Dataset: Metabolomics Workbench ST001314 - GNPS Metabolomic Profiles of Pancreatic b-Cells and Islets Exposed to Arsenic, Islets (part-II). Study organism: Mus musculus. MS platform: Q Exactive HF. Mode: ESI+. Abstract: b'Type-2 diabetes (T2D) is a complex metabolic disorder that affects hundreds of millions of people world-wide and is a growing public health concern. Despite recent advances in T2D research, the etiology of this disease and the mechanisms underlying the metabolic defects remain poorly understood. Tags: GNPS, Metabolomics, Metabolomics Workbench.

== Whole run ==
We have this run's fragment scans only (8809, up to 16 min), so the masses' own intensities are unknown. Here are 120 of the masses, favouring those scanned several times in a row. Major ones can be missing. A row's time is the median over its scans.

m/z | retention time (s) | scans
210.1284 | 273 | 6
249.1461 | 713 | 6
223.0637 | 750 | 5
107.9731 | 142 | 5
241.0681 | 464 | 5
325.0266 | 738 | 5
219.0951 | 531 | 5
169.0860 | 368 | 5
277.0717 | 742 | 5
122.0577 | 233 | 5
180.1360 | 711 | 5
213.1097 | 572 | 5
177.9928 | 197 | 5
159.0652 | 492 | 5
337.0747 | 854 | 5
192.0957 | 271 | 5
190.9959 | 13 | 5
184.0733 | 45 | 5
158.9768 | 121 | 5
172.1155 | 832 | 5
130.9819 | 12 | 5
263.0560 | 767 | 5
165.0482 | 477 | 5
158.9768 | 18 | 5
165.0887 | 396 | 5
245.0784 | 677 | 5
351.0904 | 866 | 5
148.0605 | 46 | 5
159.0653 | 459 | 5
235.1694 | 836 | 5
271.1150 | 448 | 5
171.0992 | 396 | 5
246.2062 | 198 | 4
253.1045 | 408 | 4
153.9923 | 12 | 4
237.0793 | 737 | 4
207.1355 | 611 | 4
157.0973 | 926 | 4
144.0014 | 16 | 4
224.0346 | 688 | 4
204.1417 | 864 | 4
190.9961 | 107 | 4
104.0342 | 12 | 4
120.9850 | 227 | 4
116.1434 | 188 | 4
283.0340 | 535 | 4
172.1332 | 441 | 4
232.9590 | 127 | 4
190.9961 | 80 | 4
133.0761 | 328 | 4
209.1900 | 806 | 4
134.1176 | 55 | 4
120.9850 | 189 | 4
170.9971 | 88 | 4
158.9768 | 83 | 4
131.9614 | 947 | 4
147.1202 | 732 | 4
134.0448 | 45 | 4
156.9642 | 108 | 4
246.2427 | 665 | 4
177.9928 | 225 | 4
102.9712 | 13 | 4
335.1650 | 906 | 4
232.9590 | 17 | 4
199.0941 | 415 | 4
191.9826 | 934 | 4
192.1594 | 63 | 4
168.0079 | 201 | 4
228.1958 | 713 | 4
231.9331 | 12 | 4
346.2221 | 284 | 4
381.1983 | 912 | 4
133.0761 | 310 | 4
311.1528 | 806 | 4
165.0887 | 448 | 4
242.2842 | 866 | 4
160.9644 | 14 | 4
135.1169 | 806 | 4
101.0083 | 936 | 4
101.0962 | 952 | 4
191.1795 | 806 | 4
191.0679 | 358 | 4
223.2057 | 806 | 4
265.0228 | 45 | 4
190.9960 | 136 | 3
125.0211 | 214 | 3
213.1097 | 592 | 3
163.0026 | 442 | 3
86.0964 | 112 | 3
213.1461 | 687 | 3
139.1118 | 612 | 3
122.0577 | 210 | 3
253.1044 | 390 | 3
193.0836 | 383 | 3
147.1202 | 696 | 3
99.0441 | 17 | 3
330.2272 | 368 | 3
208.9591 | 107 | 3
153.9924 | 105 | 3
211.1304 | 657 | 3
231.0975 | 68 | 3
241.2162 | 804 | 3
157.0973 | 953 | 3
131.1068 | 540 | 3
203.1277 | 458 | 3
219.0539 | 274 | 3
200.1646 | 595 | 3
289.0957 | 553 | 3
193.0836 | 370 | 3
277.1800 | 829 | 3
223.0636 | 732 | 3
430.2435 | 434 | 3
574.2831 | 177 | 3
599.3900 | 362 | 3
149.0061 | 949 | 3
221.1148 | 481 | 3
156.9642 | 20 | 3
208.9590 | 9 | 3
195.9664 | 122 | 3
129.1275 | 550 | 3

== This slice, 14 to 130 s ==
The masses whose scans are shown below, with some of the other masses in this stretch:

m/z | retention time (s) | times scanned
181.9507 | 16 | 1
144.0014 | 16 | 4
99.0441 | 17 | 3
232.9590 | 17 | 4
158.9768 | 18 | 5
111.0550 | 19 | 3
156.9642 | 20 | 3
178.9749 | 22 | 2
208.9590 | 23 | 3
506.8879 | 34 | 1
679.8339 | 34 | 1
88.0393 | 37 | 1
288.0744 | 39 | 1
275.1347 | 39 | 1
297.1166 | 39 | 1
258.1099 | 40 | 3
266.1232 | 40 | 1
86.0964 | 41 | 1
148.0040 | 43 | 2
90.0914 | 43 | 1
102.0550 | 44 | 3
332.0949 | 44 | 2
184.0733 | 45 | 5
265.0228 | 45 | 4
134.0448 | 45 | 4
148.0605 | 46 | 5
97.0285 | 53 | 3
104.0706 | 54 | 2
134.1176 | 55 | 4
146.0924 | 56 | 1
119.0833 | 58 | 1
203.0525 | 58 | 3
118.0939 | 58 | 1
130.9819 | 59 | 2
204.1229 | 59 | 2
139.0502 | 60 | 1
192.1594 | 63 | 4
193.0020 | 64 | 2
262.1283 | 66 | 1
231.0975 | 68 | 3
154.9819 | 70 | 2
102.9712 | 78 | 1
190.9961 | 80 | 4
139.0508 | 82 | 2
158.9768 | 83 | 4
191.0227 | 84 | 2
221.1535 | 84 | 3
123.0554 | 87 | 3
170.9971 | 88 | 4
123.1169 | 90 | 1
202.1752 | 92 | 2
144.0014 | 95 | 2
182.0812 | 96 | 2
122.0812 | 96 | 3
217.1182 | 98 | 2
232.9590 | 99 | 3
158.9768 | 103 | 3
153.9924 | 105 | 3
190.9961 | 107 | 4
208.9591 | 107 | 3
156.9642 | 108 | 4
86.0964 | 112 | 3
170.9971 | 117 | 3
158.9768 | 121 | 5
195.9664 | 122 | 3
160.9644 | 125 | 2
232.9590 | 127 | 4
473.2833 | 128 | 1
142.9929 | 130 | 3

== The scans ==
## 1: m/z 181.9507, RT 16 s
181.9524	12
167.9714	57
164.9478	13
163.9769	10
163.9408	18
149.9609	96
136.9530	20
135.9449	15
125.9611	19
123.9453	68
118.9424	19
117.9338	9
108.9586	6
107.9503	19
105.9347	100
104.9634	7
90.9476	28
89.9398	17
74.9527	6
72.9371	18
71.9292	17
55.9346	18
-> Reads as inorganic or metal-containing ion.

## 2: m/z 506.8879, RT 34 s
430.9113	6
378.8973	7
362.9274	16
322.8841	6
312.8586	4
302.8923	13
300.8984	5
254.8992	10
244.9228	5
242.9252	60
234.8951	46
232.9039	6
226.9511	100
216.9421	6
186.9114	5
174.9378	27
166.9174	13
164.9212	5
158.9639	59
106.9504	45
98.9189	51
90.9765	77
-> Reads as inorganic or metal-containing ion.

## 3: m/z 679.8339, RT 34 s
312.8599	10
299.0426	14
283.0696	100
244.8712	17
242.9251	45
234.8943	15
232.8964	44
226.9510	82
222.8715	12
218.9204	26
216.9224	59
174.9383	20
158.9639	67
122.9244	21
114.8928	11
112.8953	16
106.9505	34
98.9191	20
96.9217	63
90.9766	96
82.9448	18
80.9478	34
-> Reads as inorganic or metal-containing ion.

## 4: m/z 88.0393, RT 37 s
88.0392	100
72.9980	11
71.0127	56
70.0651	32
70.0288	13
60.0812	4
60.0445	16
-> Composition C3H6NO2+; not identified further. Possibly formed in the source.
Annotated peaks:
- 60.0445 C2H6NO+
- 70.0288 C3H4NO+
- 71.0127 C3H3O2+
- 88.0392 C3H6NO2+ precursor

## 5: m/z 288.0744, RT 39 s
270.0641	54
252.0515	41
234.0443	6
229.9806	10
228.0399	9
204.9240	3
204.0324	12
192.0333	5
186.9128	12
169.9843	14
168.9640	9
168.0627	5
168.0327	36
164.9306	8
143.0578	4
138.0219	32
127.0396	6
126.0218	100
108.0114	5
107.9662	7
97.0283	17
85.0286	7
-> Likely formula C8H17NO8S ([M+H]+, ion C8H18NO8S+).
Candidates for C8H17NO8S [M+H]+, with the chance of each:
- O=C(CNCCS(=O)(=O)O)C(O)C(O)C(O)CO: 0.24
- O=CC(NCCS(=O)(=O)O)C(O)C(O)C(O)CO (in silico): 0.12
- not listed: 0.64
Annotated peaks:
- 85.0286 C4H5O2+
- 97.0283 C5H5O2+
- 108.0114 C2H6NO2S+
- 126.0218 C2H8NO3S+
- 127.0396 C6H7O3+
- 138.0219 C3H8NO3S+
- 168.0327 C4H10NO4S+
- 192.0333 C6H10NO4S+
- 204.0324 C7H10NO4S+
- 270.0641 C8H16NO7S+

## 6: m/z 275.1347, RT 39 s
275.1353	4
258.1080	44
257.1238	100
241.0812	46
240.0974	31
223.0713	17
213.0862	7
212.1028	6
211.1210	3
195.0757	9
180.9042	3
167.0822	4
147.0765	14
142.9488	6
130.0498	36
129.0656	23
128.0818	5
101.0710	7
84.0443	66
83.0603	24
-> Likely formula C10H18N4O5 ([M+H]+, ion C10H19N4O5+). Class: Carboxylic acids and derivatives.
Candidates for C10H18N4O5 [M+H]+, with the chance of each:
- H-Gln-Gln-OH, NC(=O)CCC(N)C(=O)NC(CCC(N)=O)C(=O)O: 0.17
- Glutaminyl-Gamma-glutamate, NC(=O)CCC(N)C(=O)NC(=O)CCC(N)C(=O)O: 0.03
- not listed: 0.80
Annotated peaks:
- 83.0603 C4H7N2+
- 84.0443 C4H6NO+
- 101.0710 C4H9N2O+
- 128.0818 C5H10N3O+
- 129.0656 C5H9N2O2+
- 130.0498 C5H8NO3+
- 147.0765 C5H11N2O3+
- 195.0757 C9H11N2O3+
- 212.1028 C9H14N3O3+
- 213.0862 C9H13N2O4+
- 240.0974 C10H14N3O4+
- 257.1238 C10H17N4O4+
- 258.1080 C10H16N3O5+
- 275.1353 C10H19N4O5+ precursor

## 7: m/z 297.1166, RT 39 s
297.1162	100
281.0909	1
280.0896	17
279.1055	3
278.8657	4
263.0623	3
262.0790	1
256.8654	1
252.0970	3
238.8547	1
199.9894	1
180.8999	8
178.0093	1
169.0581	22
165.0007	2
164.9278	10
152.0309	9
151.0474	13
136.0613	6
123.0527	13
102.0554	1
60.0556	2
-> Elutes with scan 6, and together they fit one molecule, C10H18N4O5, as [M+H]+ there and [M+Na]+ here. The ion is then C10H18N4NaO5+.
Candidates for C10H18N4O5 [M+Na]+, with the chance of each:
- H-Gln-Gln-OH, NC(=O)CCC(N)C(=O)NC(CCC(N)=O)C(=O)O: 0.49
- NC(=O)CCC(NC(=O)CCC(N)C(N)=O)C(=O)O (in silico): 0.03
- not listed: 0.48
Annotated peaks:
- 102.0554 C4H8NO2+
- 123.0527 C4H8N2NaO+
- 136.0613 C4H10NO4+
- 151.0474 C5H8N2NaO2+
- 169.0581 C5H10N2NaO3+
- 279.1055 C10H16N4NaO4+
- 280.0896 C10H15N3NaO5+
- 297.1162 C10H18N4NaO5+ precursor

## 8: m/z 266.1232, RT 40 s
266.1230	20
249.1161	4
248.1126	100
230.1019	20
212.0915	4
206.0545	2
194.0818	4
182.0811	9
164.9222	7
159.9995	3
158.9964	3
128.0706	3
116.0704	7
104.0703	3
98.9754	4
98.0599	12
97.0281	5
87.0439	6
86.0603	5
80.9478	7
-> Likely formula C10H19NO7 ([M+H]+, ion C10H20NO7+). Class: Carboxylic acids and derivatives.
Candidates for C10H19NO7 [M+H]+, with the chance of each:
- 1-[(3-carboxypropyl)amino]-1-deoxy-fructofuranose, O=C(O)CCCNCC1(O)OC(CO)C(O)C1O: 0.30
- O=C(O)CCCNCC1(O)OCC(O)C(O)C1O: 0.09
- O=C(O)CCCNC1C(O)OC(CO)C(O)C1O: 0.06
- O=C(O)CCCNCC(=O)C(O)C(O)C(O)CO: 0.04
- O=C(O)CCCNCC1OC(O)(CO)C(O)C1O: 0.03
- not listed: 0.48
Annotated peaks:
- 86.0603 C4H8NO+
- 87.0439 C4H7O2+
- 97.0281 C5H5O2+
- 98.0599 C5H8NO+
- 116.0704 C5H10NO2+
- 182.0811 C9H12NO3+
- 212.0915 C10H14NO4+
- 230.1019 C10H16NO5+
- 248.1126 C10H18NO6+
- 266.1230 C10H20NO7+ precursor

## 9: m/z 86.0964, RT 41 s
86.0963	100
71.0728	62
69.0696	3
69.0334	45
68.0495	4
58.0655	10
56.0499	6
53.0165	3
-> Best ion formula, uncertain: C5H12N+. Possibly formed in the source.
Annotated peaks:
- 56.0499 C3H6N+
- 58.0655 C3H8N+
- 69.0696 C5H9+
- 86.0963 C5H12N+ precursor

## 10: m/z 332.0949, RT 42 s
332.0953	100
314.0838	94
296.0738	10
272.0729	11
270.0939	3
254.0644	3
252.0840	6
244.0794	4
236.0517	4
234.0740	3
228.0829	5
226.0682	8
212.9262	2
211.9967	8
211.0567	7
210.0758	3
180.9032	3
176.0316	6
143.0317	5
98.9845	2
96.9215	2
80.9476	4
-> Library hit: N-acetylneuraminate; C11H19NO9; [M+Na]+; CC(O)=NC1C(O)CC(O)(C(=O)O)OC1C(O)C(O)CO. (Organooxygen compounds).
Annotated peaks:
- 143.0317 C4H8NaO4+
- 210.0758 C10H12NO4+
- 211.0567 C8H12NaO5+
- 226.0682 C8H13NNaO5+
- 244.0794 C8H15NNaO6+
- 252.0840 C10H15NNaO5+
- 270.0939 C10H17NNaO6+
- 272.0729 C9H15NNaO7+
- 314.0838 C11H17NNaO8+
- 332.0953 C11H19NNaO9+ precursor

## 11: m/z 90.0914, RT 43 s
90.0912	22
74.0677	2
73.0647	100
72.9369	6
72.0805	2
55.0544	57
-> Composition C4H12NO+; not identified further.
Candidates for C4H11NO [M+H]+, with the chance of each:
- 4-Amino-1-butanol, NCCCCO: 0.12
- not listed: 0.88
Annotated peaks:
- 55.0544 C4H7+
- 73.0647 C4H9O+
- 90.0912 C4H12NO+ precursor

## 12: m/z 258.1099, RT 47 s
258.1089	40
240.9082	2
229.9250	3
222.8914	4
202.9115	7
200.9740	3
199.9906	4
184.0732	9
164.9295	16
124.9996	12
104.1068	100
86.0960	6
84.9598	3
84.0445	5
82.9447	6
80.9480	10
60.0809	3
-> Composition C8H21NO6P+; not identified further. Class: Glycerophospholipids.
Annotated peaks:
- 84.0445 C4H6NO+
- 86.0960 C5H12N+
- 104.1068 C5H14NO+
- 124.9996 C2H6O4P+
- 184.0732 C5H15NO4P+
- 258.1089 C8H21NO6P+ precursor

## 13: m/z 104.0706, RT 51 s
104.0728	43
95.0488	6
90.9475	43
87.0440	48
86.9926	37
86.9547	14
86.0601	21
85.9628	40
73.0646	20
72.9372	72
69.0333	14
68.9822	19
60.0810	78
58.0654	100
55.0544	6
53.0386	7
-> Likely formula C4H9NO2 ([M+H]+, ion C4H10NO2+).
Candidates for C4H9NO2 [M+H]+, with the chance of each:
- gamma-Aminobutyric acid, NCCCC(=O)O: 0.23
- not listed: 0.77
Annotated peaks:
- 58.0654 C3H8N+
- 60.0810 C3H10N+
- 69.0333 C4H5O+
- 86.0601 C4H8NO+
- 87.0440 C4H7O2+

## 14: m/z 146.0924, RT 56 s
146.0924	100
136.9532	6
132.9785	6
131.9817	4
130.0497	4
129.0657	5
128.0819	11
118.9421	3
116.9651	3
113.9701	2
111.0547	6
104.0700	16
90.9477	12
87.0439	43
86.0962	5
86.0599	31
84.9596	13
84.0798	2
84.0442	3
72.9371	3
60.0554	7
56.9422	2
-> C5H11N3O2, [M+H]+: 4-guanidinobutanoic acid or an isomer (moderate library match). N=C(N)NCCCC(=O)O. Belongs to Organic acids and derivatives > Carboxylic acids and derivatives.
Annotated peaks:
- 86.0599 C4H8NO+
- 87.0439 C4H7O2+
- 104.0700 C4H10NO2+
- 111.0547 C5H7N2O+
- 128.0819 C5H10N3O+
- 129.0657 C5H9N2O2+
- 146.0924 C5H12N3O2+ precursor

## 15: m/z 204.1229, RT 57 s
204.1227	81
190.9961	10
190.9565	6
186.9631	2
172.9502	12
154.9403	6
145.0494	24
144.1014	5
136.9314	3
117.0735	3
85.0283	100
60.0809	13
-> Composition C9H18NO4+; not identified further.
Candidates, with the chance of each:
- Acetylcarnitine, CC(=O)OC(CC(=O)O)C[N+](C)(C)C as [M]+: 0.36
- (3-acetyloxy-3-carboxypropyl)-trimethylazanium, CC(=O)OC(CC[N+](C)(C)C)C(=O)[O-] as [M]+: 0.04
- not listed: 0.60
Annotated peaks:
- 60.0809 C3H10N+
- 85.0283 C4H5O2+
- 144.1014 C7H14NO2+
- 145.0494 C6H9O4+
- 204.1227 C9H18NO4+ precursor

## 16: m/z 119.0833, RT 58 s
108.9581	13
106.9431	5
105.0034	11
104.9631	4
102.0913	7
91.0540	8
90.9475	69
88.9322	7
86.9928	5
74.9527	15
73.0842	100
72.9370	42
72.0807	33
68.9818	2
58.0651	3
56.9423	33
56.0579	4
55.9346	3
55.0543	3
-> Unassigned.

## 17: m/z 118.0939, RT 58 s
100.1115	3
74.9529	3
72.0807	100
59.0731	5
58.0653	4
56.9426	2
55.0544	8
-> Unassigned.

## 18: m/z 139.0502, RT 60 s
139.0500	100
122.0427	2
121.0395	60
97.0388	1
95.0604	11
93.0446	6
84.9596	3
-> [M+H]+ of Urocanic acid (C6H6N2O2); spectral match. O=C(O)C=Cc1c[nH]cn1 A positional isomer or stereoisomer could give the same spectrum. (Azoles).
Annotated peaks:
- 93.0446 C5H5N2+
- 95.0604 C5H7N2+
- 97.0388 C4H5N2O+
- 121.0395 C6H5N2O+
- 139.0500 C6H7N2O2+ precursor

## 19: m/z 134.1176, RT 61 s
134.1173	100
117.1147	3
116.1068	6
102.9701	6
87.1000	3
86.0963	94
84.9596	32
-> Composition C6H16NO2+; not identified further.
Annotated peaks:
- 86.0963 C5H12N+
- 116.1068 C6H14NO+
- 134.1173 C6H16NO2+ precursor

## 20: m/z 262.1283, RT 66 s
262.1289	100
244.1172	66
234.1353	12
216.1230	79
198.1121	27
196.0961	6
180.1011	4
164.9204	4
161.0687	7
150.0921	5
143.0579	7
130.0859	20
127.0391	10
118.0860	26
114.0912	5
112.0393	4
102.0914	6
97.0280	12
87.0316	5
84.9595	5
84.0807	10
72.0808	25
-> Composition C11H20NO6+; not identified further. Class: Carboxylic acids and derivatives.
Annotated peaks:
- 72.0808 C4H10N+
- 84.0807 C5H10N+
- 97.0280 C5H5O2+
- 102.0914 C5H12NO+
- 112.0393 C5H6NO2+
- 114.0912 C6H12NO+
- 118.0860 C5H12NO2+
- 127.0391 C6H7O3+
- 130.0859 C6H12NO2+
- 150.0921 C9H12NO+
- 180.1011 C10H14NO2+
- 196.0961 C10H14NO3+
- 198.1121 C10H16NO3+
- 216.1230 C10H18NO4+
- 244.1172 C11H18NO5+
- 262.1289 C11H20NO6+ precursor

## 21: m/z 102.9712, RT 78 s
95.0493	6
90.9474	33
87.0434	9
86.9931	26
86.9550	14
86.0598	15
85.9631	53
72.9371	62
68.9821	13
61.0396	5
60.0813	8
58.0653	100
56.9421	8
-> Reads as inorganic or metal-containing ion.

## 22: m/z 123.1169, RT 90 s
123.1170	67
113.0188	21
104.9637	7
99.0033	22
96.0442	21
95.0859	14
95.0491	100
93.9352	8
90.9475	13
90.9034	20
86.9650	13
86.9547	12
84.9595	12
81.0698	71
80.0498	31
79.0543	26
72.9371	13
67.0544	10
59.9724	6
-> Best ion formula, uncertain: C9H15+. Possibly formed in the source.

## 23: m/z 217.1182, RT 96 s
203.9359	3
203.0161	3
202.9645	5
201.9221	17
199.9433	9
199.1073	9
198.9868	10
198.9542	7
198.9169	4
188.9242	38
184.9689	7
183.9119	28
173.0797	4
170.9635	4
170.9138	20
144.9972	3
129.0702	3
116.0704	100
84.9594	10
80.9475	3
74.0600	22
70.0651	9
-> Likely formula C9H16N2O4 ([M+H]+, ion C9H17N2O4+). Class: Carboxylic acids and derivatives.
Candidates for C9H16N2O4 [M+H]+, with the chance of each:
- H-thr-pro-oh, CC(O)C(N)C(=O)N1CCCC1C(=O)O: 0.19
- not listed: 0.81
Annotated peaks:
- 70.0651 C4H8N+
- 74.0600 C3H8NO+
- 116.0704 C5H10NO2+
- 199.1073 C9H15N2O3+

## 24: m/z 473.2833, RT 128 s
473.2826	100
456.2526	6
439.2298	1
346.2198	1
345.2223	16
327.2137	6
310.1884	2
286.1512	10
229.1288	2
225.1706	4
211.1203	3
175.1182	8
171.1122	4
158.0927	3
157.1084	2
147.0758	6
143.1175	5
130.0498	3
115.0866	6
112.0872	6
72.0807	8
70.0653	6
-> Likely formula C19H36N8O6 ([M+H]+, ion C19H37N8O6+). Class: Polypeptides.
Candidates for C19H36N8O6 [M+H]+, with the chance of each:
- CC(NC(=O)C(N)C(C)C)C(=O)NC(CCCNC(=N)N)C(=O)NC(CCC(N)=O)C(=O)O (in silico): 0.11
- not listed: 0.89
Annotated peaks:
- 70.0653 C4H8N+
- 72.0807 C4H10N+
- 112.0872 C5H10N3+
- 115.0866 C5H11N2O+
- 130.0498 C5H8NO3+
- 143.1175 C7H15N2O+
- 147.0758 C5H11N2O3+
- 157.1084 C6H13N4O+
- 158.0927 C6H12N3O2+
- 171.1122 C8H15N2O2+
- 175.1182 C6H15N4O2+
- 211.1203 C11H17NO3+•
- 225.1706 C11H21N4O+
- 229.1288 C9H17N4O3+
- 286.1512 C11H20N5O4+
- 327.2137 C14H27N6O3+
- 346.2198 C13H28N7O4+
- 473.2826 C19H37N8O6+ precursor

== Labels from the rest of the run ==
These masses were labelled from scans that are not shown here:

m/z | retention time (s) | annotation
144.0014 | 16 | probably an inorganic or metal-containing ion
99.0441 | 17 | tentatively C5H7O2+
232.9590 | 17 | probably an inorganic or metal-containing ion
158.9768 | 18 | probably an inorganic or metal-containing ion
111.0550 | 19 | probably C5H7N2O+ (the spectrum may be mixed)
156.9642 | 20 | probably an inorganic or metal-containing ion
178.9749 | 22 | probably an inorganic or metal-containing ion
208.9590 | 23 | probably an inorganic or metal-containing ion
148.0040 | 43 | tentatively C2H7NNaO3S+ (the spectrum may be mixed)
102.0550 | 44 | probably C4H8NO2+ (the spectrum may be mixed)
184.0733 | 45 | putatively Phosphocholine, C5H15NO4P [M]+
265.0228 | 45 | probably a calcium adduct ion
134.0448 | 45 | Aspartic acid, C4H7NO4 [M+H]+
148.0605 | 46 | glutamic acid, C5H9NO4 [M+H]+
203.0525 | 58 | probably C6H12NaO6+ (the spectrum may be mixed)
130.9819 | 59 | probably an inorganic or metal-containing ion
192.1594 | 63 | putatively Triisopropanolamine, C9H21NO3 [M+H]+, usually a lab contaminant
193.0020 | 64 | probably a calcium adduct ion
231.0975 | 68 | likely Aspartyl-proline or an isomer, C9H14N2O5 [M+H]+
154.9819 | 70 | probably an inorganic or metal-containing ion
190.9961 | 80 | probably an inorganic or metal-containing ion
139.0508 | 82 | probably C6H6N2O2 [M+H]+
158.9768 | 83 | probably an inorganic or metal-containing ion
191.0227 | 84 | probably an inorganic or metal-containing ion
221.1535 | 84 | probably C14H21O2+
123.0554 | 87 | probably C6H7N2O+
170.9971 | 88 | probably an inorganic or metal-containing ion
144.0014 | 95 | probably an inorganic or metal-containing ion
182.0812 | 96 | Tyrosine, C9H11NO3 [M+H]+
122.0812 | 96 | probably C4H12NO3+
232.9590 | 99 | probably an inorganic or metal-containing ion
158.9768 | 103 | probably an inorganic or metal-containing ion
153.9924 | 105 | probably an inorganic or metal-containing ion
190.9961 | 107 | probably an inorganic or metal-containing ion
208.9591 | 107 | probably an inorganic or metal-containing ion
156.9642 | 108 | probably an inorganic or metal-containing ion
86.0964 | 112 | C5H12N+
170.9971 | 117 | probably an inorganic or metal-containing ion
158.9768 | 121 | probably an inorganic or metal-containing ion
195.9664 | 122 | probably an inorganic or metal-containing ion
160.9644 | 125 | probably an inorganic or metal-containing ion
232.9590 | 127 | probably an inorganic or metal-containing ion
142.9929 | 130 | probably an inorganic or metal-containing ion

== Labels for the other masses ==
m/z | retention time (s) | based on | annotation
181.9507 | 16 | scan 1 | probably an inorganic or metal-containing ion
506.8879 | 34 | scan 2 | probably an inorganic or metal-containing ion
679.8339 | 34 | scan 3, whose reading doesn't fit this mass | unassigned
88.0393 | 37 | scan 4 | C3H6NO2+
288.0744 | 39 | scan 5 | probably C8H17NO8S [M+H]+
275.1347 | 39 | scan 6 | probably C10H18N4O5 [M+H]+
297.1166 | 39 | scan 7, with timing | probably [M+Na]+ of the molecule that gives 275.1347 (C10H18N4O5)
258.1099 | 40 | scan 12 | C8H21NO6P+
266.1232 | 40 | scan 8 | probably C10H19NO7 [M+H]+
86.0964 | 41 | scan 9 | tentatively C5H12N+
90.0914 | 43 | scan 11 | C4H12NO+
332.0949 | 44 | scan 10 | putatively N-acetylneuraminate, C11H19NO9 [M+Na]+
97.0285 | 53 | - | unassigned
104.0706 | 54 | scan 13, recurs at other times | probably C4H9NO2 [M+H]+ (perhaps background, or a peak's tail)
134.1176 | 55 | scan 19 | C6H16NO2+
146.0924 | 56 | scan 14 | tentatively 4-guanidinobutanoic acid or an isomer, C5H11N3O2 [M+H]+
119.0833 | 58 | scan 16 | unassigned
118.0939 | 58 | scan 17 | unassigned
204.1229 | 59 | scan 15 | C9H18NO4+
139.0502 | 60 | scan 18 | putatively Urocanic acid, C6H6N2O2 [M+H]+
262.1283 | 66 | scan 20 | C11H20NO6+
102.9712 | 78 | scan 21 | probably an inorganic or metal-containing ion
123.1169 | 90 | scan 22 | tentatively C9H15+
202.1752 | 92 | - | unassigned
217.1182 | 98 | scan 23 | probably C9H16N2O4 [M+H]+
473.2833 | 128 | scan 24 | probably C19H36N8O6 [M+H]+

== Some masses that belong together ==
- At 39 s, 2 masses probably come from one molecule, C10H18N4O5: 275.1347 [M+H]+ and 297.1166 [M+Na]+.